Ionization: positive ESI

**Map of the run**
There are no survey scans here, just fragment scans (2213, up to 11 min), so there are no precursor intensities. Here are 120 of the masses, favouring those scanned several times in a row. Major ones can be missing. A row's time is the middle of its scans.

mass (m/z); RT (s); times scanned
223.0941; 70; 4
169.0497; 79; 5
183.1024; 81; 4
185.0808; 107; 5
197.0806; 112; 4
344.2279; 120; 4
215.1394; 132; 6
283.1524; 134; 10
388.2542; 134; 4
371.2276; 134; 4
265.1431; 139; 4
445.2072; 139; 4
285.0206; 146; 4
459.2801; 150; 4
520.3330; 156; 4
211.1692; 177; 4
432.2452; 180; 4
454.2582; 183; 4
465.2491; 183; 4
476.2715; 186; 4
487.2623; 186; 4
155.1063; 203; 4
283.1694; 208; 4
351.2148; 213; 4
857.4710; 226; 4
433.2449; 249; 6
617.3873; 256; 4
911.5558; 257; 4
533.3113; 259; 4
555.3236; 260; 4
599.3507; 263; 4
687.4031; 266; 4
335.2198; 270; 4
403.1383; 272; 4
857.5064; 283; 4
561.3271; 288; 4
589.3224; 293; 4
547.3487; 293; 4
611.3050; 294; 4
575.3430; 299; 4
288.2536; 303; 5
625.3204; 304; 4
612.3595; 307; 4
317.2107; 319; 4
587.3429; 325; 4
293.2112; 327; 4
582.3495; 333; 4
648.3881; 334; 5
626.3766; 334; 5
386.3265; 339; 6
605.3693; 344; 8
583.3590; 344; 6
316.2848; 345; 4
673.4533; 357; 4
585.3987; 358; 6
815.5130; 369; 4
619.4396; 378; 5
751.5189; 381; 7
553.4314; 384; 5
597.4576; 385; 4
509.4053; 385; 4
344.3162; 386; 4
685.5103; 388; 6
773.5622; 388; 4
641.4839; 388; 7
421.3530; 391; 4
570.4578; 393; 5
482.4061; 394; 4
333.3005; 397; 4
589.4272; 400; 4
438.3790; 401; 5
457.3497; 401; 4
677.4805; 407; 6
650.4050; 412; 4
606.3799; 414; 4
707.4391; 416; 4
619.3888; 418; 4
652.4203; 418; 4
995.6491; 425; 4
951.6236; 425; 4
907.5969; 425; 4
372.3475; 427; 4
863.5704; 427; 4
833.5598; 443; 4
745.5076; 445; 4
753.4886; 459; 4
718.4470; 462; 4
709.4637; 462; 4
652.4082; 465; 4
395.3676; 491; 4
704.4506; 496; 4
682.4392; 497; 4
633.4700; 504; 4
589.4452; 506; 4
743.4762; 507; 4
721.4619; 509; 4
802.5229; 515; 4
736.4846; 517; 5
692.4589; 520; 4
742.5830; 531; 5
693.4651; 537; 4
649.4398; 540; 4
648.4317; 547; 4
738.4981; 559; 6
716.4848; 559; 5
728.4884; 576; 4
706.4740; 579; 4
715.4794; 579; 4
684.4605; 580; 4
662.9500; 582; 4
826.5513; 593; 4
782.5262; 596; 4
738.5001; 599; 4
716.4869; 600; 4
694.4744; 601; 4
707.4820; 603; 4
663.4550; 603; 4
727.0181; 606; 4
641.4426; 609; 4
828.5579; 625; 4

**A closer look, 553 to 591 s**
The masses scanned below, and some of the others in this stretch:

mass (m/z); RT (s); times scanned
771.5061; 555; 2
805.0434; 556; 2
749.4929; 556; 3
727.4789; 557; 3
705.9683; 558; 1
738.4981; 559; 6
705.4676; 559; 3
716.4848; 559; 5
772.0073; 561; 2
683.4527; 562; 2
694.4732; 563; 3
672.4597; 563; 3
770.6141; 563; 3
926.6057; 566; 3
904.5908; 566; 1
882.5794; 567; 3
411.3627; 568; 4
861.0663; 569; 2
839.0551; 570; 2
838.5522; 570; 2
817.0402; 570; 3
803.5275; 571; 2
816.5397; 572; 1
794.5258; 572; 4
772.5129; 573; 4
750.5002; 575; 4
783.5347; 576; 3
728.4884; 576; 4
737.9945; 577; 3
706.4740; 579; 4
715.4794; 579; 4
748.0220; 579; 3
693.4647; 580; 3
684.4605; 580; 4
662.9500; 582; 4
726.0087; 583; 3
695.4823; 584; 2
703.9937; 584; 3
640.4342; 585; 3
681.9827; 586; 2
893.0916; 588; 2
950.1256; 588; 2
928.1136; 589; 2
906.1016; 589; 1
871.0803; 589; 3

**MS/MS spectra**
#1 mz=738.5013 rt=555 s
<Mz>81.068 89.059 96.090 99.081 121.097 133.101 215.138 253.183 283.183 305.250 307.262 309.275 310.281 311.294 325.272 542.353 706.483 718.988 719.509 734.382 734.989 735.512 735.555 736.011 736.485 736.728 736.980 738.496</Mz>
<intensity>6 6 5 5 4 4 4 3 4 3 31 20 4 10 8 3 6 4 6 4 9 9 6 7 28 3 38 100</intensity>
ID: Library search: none. No formula scored well. Small ions: 133.101 C10H13+, 89.059 C4H9O2+. Commonly read as 89.059 (polyethylene glycol unit), though other structures fit.

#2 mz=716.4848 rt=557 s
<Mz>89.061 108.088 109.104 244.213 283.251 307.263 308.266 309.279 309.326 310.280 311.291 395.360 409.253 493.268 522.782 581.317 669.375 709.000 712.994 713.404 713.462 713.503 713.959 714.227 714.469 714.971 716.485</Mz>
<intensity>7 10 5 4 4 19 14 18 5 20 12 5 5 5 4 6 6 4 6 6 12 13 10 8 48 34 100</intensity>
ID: Tentative composition C38H71NO9P+. This scan alone may not settle the call.

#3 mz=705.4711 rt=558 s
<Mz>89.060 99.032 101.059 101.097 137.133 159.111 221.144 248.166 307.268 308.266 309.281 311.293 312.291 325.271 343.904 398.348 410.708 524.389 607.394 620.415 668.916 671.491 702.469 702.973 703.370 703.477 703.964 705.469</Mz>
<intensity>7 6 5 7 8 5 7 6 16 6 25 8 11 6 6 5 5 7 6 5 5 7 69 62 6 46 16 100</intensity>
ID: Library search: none. No formula scored well. Small ions: 137.133 C10H17+, 101.059 C5H9O2+, 89.060 C4H9O2+.

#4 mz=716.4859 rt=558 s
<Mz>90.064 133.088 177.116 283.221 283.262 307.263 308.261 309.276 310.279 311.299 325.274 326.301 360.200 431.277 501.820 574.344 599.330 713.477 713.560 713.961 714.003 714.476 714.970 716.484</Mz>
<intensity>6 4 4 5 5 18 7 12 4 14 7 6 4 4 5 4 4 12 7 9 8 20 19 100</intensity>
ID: Tentative composition C38H71NO9P+. This scan alone may not settle the call.

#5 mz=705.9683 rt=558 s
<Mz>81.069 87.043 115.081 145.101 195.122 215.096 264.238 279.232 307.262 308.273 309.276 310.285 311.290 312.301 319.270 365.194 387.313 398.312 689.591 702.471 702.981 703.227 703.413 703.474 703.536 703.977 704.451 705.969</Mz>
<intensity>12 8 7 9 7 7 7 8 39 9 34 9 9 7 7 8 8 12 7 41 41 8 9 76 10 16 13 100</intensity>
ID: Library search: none. No formula scored well. Small ions: 145.101 C11H13+, 87.043 C4H7O2+.

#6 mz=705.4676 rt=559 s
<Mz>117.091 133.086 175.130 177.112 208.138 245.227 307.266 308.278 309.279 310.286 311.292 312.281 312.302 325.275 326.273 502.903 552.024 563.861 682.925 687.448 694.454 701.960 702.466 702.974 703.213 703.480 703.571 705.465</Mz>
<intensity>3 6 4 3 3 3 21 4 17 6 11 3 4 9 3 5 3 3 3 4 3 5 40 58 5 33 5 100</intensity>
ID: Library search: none. No formula scored well. Small ions: 133.086 C6H13O3+, 117.091 C6H13O2+.

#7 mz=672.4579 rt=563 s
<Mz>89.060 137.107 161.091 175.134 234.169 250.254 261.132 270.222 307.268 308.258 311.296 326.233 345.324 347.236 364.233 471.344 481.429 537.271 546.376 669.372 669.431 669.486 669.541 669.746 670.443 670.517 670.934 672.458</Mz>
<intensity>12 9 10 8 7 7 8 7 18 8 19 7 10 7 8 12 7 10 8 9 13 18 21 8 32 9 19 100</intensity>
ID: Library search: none. No formula scored well. Small ions: 137.107 C8H13N2+, 89.060 C4H9O2+. Commonly read as 89.060 (polyethylene glycol unit), though other structures fit.

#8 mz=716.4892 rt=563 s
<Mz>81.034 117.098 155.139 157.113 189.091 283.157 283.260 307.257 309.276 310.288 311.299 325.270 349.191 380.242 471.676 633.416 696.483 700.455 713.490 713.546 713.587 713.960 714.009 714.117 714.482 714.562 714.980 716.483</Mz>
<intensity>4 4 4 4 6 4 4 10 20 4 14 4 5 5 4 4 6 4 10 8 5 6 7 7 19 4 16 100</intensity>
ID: Tentative composition C38H71NO9P+. This scan alone may not settle the call.

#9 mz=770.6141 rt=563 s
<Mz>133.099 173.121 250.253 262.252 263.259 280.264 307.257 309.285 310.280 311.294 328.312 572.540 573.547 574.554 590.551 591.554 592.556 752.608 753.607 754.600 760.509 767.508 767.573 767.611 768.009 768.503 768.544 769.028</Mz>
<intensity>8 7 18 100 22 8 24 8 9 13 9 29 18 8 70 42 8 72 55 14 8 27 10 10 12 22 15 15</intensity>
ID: Tentative composition C44H84NO9+. This scan alone may not settle the call. (p = 0.73)

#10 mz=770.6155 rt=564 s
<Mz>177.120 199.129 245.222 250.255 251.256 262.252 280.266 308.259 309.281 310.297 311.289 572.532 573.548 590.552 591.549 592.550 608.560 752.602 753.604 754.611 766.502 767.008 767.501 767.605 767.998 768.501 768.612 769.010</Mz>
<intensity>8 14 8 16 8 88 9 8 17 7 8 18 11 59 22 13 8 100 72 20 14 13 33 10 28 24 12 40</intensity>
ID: The ion is C44H84NO9+. This scan alone may not settle the call.

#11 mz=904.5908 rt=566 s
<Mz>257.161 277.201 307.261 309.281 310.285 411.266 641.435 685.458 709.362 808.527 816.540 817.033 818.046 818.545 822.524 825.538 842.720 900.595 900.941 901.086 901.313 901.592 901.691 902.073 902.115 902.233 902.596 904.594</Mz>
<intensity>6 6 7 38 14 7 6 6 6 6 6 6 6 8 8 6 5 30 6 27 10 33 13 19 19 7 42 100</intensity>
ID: Tentative composition C47H87NO13P+.

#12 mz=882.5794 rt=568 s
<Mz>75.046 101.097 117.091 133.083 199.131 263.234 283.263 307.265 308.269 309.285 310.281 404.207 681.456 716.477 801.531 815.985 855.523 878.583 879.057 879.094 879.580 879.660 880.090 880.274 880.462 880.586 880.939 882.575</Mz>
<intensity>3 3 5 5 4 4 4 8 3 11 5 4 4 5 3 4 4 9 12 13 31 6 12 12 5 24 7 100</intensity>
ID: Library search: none. No formula scored well. Small ions: 117.091 C6H13O2+, 101.097 C6H13O+.

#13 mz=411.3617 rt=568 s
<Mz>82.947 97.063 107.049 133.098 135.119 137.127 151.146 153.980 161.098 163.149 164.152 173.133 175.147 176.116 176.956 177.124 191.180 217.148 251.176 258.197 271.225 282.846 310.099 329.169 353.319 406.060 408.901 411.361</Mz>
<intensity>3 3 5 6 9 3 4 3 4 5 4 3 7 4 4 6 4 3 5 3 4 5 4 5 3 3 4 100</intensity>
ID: Tentative composition C29H47O+. This scan alone may not settle the call.

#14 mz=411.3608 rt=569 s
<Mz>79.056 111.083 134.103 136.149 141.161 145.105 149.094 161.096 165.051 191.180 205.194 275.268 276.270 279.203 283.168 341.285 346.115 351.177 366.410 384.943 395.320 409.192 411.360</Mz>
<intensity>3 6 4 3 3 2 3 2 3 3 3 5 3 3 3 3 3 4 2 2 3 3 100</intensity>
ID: Tentative composition C29H47O+. This scan alone may not settle the call.

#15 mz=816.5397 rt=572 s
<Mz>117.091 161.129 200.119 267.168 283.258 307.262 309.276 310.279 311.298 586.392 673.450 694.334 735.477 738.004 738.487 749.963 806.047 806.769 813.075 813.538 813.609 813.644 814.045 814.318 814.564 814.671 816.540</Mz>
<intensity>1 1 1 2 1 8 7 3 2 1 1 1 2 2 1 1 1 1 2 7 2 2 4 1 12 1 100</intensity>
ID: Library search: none. No formula scored well. Small ions: 161.129 C7H17N2O2+, 117.091 C6H13O2+.

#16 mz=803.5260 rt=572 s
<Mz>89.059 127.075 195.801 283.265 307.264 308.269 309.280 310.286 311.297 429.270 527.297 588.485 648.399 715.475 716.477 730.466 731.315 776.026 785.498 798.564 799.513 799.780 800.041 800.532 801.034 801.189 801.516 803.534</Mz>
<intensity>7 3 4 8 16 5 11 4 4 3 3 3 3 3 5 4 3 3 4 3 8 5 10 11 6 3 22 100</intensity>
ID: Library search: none. No formula scored well. Small ions: 127.075 C7H11O2+, 89.059 C4H9O2+. Commonly read as 89.059 (polyethylene glycol unit), though other structures fit.

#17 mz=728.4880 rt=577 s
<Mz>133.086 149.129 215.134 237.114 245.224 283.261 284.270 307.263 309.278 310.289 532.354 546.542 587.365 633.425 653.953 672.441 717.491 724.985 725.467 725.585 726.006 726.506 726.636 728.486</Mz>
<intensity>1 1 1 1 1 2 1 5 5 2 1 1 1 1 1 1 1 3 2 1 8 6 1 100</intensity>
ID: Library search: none. No formula scored well. Small ions: 149.129 C6H17N2O2+, 133.086 C6H13O3+. Commonly read as 133.086 (polyethylene glycol unit), though other structures fit.

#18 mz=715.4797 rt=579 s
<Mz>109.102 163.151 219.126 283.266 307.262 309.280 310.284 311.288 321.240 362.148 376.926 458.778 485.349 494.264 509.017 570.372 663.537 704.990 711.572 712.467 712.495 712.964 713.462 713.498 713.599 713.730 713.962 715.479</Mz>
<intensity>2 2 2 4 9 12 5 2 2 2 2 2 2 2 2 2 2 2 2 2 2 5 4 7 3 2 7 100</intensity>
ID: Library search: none. No formula scored well. Small ions: 109.102 C8H13+.

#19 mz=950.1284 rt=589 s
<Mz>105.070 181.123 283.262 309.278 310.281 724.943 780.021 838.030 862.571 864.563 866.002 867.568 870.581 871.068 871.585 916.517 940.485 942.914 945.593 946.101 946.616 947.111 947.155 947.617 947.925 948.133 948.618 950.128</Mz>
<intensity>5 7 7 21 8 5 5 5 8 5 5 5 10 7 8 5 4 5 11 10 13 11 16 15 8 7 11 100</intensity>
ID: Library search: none. No formula scored well. Small ions: 105.070 C8H9+.

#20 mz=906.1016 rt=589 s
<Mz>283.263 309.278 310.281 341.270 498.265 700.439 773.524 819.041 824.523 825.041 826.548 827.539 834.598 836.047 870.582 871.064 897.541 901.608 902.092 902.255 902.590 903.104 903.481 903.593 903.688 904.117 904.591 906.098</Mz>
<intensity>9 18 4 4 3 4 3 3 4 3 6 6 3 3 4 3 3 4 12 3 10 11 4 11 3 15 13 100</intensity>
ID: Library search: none. No formula scored well. Mass differences fit H2O + NH3 to 871.064.

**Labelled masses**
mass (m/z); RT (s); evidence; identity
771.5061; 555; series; likely a PEG-type polymer or detergent, in a series with steps of C2H4O
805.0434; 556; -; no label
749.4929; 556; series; likely a PEG-type polymer or detergent, in a series with steps of C2H4O
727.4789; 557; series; likely a PEG-type polymer or detergent, in a series with steps of C2H4O
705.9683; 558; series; likely a PEG-type polymer or detergent, in a series with steps of C2H4O
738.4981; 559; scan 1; no label
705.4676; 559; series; likely a PEG-type polymer or detergent, in a series with steps of C2H4O
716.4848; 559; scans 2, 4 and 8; tentatively C38H71NO9P+
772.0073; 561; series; likely a PEG-type polymer or detergent, in a series with steps of C2H4O
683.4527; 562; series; likely a PEG-type polymer or detergent, in a series with steps of C2H4O
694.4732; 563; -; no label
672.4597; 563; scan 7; no label
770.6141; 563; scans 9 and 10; tentatively C44H84NO9+
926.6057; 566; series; likely a PEG-type polymer or detergent, in a series with steps of C2H4O
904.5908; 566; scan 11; tentatively C47H87NO13P+
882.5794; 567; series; likely a PEG-type polymer or detergent, in a series with steps of C2H4O
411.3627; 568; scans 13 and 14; tentatively C29H47O+
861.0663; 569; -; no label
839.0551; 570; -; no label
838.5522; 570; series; likely a PEG-type polymer or detergent, in a series with steps of C2H4O
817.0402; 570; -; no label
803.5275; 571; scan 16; no label
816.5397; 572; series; likely a PEG-type polymer or detergent, in a series with steps of C2H4O
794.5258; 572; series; likely a PEG-type polymer or detergent, in a series with steps of C2H4O
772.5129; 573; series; likely a PEG-type polymer or detergent, in a series with steps of C2H4O
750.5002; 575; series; likely a PEG-type polymer or detergent, in a series with steps of C2H4O
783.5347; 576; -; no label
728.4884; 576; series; likely a PEG-type polymer or detergent, in a series with steps of C2H4O
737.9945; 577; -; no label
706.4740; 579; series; likely a PEG-type polymer or detergent, in a series with steps of C2H4O
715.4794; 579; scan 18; no label
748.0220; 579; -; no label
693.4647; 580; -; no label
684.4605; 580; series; likely a PEG-type polymer or detergent, in a series with steps of C2H4O
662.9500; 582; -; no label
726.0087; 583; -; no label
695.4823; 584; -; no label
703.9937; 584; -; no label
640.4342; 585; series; likely a PEG-type polymer or detergent, in a series with steps of C2H4O
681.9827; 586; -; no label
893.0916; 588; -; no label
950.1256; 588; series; likely a PEG-type polymer or detergent, in a series with steps of C2H4O
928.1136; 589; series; likely a PEG-type polymer or detergent, in a series with steps of C2H4O
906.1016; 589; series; likely a PEG-type polymer or detergent, in a series with steps of C2H4O
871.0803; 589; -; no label